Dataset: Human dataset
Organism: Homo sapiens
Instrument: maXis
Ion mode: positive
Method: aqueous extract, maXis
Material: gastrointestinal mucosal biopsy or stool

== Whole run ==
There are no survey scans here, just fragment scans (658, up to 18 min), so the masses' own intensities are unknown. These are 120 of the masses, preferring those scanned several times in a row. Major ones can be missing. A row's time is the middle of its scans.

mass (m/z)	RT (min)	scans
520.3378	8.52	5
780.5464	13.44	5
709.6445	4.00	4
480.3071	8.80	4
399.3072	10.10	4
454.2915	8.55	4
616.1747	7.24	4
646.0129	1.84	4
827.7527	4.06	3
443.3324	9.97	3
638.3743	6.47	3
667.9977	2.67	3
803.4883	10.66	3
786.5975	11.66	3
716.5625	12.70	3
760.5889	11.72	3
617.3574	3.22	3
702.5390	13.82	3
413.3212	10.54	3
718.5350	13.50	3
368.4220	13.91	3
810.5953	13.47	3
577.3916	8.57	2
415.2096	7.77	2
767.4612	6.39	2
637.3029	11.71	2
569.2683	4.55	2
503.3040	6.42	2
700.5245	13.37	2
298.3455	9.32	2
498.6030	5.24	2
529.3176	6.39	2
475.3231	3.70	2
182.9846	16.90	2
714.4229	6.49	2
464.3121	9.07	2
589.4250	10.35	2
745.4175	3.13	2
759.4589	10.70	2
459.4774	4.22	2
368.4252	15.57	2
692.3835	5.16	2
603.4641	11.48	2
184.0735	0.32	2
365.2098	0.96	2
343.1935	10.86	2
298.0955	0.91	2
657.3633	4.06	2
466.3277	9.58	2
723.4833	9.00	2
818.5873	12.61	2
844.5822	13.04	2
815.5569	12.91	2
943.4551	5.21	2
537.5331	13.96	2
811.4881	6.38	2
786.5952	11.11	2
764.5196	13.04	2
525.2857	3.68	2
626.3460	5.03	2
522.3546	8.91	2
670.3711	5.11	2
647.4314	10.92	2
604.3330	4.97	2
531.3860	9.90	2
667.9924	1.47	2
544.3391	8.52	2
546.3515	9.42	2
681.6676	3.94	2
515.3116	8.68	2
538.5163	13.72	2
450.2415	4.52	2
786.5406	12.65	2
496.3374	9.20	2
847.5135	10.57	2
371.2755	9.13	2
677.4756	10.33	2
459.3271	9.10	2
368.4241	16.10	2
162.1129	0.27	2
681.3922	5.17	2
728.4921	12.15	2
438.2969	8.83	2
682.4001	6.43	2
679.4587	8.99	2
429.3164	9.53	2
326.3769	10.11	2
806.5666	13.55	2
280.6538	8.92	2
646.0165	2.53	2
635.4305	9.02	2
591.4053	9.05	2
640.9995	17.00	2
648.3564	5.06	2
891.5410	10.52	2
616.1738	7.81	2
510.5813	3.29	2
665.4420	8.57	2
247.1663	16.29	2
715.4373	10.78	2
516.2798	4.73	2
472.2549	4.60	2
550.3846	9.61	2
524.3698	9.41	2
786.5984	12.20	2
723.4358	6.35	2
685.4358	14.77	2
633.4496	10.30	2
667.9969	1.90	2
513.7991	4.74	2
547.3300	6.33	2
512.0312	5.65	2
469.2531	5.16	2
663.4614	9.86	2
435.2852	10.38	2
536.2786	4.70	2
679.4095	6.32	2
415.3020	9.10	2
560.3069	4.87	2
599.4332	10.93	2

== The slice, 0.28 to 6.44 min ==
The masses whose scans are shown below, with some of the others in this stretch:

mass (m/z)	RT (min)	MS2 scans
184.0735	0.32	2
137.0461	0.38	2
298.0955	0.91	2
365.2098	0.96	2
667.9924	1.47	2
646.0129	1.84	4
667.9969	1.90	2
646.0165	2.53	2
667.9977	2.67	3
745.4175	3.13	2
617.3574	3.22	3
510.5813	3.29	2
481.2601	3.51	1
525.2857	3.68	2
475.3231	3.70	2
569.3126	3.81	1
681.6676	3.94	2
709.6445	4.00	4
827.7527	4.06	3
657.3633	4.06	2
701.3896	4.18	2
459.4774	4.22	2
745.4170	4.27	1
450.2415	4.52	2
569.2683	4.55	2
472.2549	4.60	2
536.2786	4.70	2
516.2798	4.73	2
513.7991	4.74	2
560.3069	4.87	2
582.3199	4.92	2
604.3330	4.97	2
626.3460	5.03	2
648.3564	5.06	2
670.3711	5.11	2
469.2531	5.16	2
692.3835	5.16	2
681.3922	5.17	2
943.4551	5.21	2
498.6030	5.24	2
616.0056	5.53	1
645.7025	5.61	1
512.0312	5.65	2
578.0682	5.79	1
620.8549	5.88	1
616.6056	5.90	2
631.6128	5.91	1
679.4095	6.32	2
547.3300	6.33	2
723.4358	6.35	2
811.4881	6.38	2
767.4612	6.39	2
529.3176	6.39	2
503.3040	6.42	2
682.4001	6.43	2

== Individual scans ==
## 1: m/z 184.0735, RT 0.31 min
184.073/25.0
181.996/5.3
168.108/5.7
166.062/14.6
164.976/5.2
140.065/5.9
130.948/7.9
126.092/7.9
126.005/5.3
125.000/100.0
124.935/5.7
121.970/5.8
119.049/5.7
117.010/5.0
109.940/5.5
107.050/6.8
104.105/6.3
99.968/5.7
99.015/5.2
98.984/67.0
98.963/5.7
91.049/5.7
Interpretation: Ion formula C5H15NO4P+; adduct and structure open. Estimated probability 0.98. Likely class: Organic phosphoric acids and derivatives.

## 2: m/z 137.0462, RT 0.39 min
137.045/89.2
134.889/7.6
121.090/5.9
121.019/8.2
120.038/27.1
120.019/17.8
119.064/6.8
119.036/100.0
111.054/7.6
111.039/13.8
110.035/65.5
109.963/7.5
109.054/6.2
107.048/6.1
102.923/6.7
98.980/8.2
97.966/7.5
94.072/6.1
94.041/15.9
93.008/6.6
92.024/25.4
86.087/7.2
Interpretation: Likely formula C5H4N4O ([M+H]+, ion C5H5N4O+). Estimated probability 0.93.

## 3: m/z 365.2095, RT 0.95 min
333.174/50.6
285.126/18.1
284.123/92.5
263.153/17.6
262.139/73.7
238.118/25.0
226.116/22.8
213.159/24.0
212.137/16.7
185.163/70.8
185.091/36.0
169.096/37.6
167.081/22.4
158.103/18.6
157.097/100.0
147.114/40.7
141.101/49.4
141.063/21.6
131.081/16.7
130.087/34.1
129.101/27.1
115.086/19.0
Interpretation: By mass alone: 131.081 C5H11N2O2+, 115.086 C5H11N2O+. Formula: undetermined. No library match.

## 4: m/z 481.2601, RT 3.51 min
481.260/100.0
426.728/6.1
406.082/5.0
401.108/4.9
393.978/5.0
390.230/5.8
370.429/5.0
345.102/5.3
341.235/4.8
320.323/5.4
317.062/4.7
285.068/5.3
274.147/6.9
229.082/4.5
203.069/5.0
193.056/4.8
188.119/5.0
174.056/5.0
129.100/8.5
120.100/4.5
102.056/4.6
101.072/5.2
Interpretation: Ion formula C20H42NaO11+; adduct and structure open. This ion alone may not settle the call.

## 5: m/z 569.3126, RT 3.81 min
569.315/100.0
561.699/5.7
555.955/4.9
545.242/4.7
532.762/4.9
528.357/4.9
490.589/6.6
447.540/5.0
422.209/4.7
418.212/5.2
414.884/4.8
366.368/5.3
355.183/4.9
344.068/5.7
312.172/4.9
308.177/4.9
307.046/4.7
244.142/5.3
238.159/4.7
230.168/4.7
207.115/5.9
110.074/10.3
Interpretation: Ion formula C24H50NaO13+; adduct and structure open. This ion alone may not settle the call.

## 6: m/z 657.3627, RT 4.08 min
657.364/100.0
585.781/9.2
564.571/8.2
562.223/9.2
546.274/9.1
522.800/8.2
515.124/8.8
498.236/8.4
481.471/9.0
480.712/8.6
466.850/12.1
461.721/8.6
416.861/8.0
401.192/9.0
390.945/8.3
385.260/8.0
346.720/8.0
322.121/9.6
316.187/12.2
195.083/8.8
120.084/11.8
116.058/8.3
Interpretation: Ion formula probably C28H58NaO15+. This ion alone may not settle the call.

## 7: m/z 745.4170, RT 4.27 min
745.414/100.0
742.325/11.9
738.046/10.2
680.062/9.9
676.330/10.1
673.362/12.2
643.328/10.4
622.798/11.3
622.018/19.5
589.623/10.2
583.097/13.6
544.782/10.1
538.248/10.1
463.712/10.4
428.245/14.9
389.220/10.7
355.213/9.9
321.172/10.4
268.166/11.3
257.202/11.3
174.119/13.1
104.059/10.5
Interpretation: Ion formula probably C32H66NaO17+. This ion alone may not settle the call.

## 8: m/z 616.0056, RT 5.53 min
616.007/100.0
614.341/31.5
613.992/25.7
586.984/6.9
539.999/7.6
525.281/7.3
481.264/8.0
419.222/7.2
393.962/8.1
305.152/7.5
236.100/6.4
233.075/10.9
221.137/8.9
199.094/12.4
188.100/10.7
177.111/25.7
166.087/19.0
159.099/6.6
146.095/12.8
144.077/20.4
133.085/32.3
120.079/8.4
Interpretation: Ion formula probably C22H20Br2N9O3+.

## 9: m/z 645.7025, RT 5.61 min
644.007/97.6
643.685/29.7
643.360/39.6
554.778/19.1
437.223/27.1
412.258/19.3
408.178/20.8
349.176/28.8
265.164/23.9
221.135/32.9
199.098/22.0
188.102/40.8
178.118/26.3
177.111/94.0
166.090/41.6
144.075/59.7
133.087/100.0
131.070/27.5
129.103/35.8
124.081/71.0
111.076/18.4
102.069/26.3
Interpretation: By mass alone: 144.075 C5H10N3O2+, 129.103 C6H13N2O+. Formula: undetermined. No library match.

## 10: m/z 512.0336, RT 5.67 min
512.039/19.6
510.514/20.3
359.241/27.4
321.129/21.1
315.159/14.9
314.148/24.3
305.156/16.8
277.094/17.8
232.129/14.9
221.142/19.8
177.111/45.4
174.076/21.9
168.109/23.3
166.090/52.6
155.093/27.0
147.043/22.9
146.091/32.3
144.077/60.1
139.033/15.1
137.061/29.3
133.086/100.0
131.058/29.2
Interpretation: By mass alone: 146.091 C5H12N3O2+, 137.061 C8H9O2+. Formula candidates: C17H24BrKN5O4S+ 0.15. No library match.

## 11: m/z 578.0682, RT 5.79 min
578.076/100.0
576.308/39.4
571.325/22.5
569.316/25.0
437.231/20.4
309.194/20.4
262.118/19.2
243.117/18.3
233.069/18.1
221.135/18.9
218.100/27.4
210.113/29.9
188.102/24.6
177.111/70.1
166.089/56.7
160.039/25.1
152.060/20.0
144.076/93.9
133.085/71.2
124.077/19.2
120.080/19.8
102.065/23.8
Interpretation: By mass alone: 144.076 C5H10N3O2+, 124.077 C7H10NO+, 102.065 C3H8N3O+. Formula: undetermined. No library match.

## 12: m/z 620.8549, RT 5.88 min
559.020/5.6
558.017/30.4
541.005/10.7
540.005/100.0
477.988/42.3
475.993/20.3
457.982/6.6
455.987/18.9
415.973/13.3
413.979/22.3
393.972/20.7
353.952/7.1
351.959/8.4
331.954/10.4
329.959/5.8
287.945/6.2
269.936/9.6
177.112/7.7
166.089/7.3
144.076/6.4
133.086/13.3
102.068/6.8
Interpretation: Likely inorganic or metal-containing ion. Estimated probability 0.80.

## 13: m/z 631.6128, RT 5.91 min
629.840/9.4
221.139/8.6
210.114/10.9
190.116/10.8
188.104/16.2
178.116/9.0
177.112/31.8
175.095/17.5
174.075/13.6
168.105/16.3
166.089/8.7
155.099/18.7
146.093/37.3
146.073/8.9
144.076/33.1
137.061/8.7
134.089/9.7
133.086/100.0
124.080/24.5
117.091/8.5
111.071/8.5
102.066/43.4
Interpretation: By mass alone: 117.091 C6H13O2+. Formula: undetermined. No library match.

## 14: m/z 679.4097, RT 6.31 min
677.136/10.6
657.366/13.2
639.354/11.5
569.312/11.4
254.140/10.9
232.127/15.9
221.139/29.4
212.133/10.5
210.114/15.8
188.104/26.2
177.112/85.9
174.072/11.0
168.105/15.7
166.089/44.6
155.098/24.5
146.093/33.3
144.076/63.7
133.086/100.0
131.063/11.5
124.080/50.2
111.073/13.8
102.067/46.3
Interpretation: Tentatively HO-PEG15-OH, OCCOCCOCCOCCOCCOCCOCCOCCOCCOCCOCCOCCOCCOCCOCCO (C30H62O16, [M+H]+). Estimated probability 0.57. Likely class: Organooxygen compounds. This scan alone may not settle the call.
Chance of each structure for C30H62O16 [M+H]+:
- 0.57 HO-PEG15-OH, OCCOCCOCCOCCOCCOCCOCCOCCOCCOCCOCCOCCOCCOCCOCCO
- 0.43 other

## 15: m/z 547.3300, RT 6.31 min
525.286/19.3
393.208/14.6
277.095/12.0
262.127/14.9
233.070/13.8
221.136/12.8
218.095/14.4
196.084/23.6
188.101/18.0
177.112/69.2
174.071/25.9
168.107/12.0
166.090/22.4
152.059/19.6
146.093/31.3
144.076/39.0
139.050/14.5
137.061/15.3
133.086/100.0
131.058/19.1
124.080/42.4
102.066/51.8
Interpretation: Tentatively dodecaethylene glycol, OCCOCCOCCOCCOCCOCCOCCOCCOCCOCCOCCOCCO (C24H50O13, [M+H]+).

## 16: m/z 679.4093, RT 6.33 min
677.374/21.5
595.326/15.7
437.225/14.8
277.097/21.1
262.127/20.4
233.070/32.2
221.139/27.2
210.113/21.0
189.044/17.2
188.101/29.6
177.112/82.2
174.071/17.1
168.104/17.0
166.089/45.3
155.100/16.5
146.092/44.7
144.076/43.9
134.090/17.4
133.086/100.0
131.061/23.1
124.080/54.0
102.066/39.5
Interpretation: Ion formula probably C30H63O16+. This scan alone may not settle the call.

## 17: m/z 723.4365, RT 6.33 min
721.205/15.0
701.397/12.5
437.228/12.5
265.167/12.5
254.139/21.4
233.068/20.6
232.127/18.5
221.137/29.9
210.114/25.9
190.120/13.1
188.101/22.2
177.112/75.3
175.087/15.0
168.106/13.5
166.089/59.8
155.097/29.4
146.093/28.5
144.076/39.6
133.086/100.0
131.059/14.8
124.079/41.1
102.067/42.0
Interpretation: [M+H]+ of C32H66O17; probably HO-PEG16-OH, OCCOCCOCCOCCOCCOCCOCCOCCOCCOCCOCCOCCOCCOCCOCCOCCO or a near isomer.

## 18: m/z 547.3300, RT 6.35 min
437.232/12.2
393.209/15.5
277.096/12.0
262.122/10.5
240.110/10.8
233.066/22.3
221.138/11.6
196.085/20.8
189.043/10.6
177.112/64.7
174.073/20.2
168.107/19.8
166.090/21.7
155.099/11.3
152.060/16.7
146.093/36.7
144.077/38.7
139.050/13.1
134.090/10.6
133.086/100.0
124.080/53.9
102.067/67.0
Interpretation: Tentatively dodecaethylene glycol, OCCOCCOCCOCCOCCOCCOCCOCCOCCOCCOCCOCCO (C24H50O13, [M+H]+). Estimated probability 0.67.
Chance of each structure for C24H50O13 [M+H]+:
- 0.67 dodecaethylene glycol, OCCOCCOCCOCCOCCOCCOCCOCCOCCOCCOCCOCCO
- 0.33 other

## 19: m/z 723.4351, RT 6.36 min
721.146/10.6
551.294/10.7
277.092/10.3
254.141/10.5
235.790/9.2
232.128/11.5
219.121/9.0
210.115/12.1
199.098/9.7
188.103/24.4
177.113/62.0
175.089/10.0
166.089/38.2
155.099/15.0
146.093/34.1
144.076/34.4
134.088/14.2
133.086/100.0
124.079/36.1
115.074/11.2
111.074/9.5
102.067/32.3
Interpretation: [M+H]+ of C32H66O17; probably HO-PEG16-OH, OCCOCCOCCOCCOCCOCCOCCOCCOCCOCCOCCOCCOCCOCCOCCOCCO or a near isomer. Estimated probability 0.87.
Chance of each structure for C32H66O17 [M+H]+:
- 0.43 HO-PEG16-OH, OCCOCCOCCOCCOCCOCCOCCOCCOCCOCCOCCOCCOCCOCCOCCOCCO
- 0.57 other

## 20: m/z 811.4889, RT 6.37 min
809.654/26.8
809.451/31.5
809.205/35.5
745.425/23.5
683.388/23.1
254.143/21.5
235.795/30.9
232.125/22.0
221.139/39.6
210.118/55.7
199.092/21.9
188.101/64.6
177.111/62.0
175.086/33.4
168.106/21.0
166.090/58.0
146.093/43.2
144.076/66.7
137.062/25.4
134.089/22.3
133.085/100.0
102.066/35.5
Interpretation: Ion formula probably C36H75O19+.

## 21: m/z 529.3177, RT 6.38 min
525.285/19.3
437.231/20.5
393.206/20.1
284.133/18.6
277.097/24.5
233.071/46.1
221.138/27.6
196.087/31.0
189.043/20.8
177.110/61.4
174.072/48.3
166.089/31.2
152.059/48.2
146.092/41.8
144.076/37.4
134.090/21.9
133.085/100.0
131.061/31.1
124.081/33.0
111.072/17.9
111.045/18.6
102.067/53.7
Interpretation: Ion formula probably C24H49O12+. This ion alone may not settle the call. Much of the strong signal is not assigned to this ion.

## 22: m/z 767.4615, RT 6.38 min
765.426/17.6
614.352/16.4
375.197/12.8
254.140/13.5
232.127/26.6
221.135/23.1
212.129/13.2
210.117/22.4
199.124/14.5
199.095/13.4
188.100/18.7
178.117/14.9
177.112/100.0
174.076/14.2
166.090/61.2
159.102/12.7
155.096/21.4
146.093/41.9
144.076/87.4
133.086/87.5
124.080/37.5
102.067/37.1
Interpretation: Tentatively HO-PEG17-OH, OCCOCCOCCOCCOCCOCCOCCOCCOCCOCCOCCOCCOCCOCCOCCOCCOCCO (C34H70O18, [M+H]+).

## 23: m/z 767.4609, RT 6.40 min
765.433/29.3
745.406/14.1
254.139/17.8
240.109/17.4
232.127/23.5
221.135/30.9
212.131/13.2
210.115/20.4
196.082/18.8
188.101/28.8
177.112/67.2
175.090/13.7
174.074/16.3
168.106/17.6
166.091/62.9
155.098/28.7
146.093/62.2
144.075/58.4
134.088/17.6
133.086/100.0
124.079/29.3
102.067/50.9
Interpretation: Tentatively HO-PEG17-OH, OCCOCCOCCOCCOCCOCCOCCOCCOCCOCCOCCOCCOCCOCCOCCOCCOCCO (C34H70O18, [M+H]+).

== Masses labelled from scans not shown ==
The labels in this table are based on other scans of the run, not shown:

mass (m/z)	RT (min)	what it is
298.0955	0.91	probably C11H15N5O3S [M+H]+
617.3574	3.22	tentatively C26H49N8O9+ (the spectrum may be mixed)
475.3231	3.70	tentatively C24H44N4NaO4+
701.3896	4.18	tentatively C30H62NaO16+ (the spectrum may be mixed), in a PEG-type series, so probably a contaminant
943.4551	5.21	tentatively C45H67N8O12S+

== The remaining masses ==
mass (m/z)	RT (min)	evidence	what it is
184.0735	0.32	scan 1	C5H15NO4P+
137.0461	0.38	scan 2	probably C5H4N4O [M+H]+
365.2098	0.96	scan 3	unassigned
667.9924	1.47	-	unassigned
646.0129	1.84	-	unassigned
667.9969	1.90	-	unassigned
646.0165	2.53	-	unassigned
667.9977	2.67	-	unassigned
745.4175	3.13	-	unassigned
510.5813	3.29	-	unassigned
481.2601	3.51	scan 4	probably C20H42NaO11+, in a PEG-type series, so probably a contaminant
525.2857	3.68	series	likely a PEG-type polymer or detergent, one of a series 44.026 Da apart in neutral mass
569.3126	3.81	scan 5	probably C24H50NaO13+, in a PEG-type series, so probably a contaminant
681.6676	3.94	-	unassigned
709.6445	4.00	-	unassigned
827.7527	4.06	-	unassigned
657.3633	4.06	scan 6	tentatively C28H58NaO15+, in a PEG-type series, so probably a contaminant
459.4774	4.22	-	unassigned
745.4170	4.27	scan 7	tentatively C32H66NaO17+, in a PEG-type series, so probably a contaminant
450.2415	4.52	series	likely a PEG-type polymer or detergent, one of a series 44.026 Da apart in neutral mass
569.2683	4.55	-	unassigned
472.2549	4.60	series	likely a PEG-type polymer or detergent, one of a series 44.026 Da apart in neutral mass
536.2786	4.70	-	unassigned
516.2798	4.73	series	likely a PEG-type polymer or detergent, one of a series 44.026 Da apart in neutral mass
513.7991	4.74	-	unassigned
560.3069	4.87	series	likely a PEG-type polymer or detergent, one of a series 44.026 Da apart in neutral mass
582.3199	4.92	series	likely a PEG-type polymer or detergent, one of a series 44.026 Da apart in neutral mass
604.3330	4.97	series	likely a PEG-type polymer or detergent, one of a series 44.026 Da apart in neutral mass
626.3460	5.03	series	likely a PEG-type polymer or detergent, one of a series 44.026 Da apart in neutral mass
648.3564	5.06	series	likely a PEG-type polymer or detergent, one of a series 44.026 Da apart in neutral mass
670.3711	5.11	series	likely a PEG-type polymer or detergent, one of a series 44.026 Da apart in neutral mass
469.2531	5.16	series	likely a PEG-type polymer or detergent, one of a series 44.026 Da apart in neutral mass
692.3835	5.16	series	likely a PEG-type polymer or detergent, one of a series 44.026 Da apart in neutral mass
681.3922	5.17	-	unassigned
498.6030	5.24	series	likely a PEG-type polymer or detergent, one of a series 44.026 Da apart in neutral mass
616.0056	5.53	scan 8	tentatively C22H20Br2N9O3+
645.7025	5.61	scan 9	unassigned
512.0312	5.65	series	likely a PEG-type polymer or detergent, one of a series 44.026 Da apart in neutral mass
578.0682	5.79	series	likely a PEG-type polymer or detergent, one of a series 44.026 Da apart in neutral mass
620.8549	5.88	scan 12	probably an inorganic or metal-containing ion
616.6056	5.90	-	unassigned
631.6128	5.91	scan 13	unassigned
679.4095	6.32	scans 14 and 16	tentatively HO-PEG15-OH, C30H62O16 [M+H]+, usually a lab contaminant
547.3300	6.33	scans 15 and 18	tentatively dodecaethylene glycol, C24H50O13 [M+H]+, usually a lab contaminant
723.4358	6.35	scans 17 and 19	likely HO-PEG16-OH or an isomer, C32H66O17 [M+H]+, usually a lab contaminant
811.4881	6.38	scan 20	tentatively C36H75O19+
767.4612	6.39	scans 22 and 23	tentatively HO-PEG17-OH, C34H70O18 [M+H]+, usually a lab contaminant
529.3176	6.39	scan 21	tentatively C24H49O12+ (the spectrum may be mixed)
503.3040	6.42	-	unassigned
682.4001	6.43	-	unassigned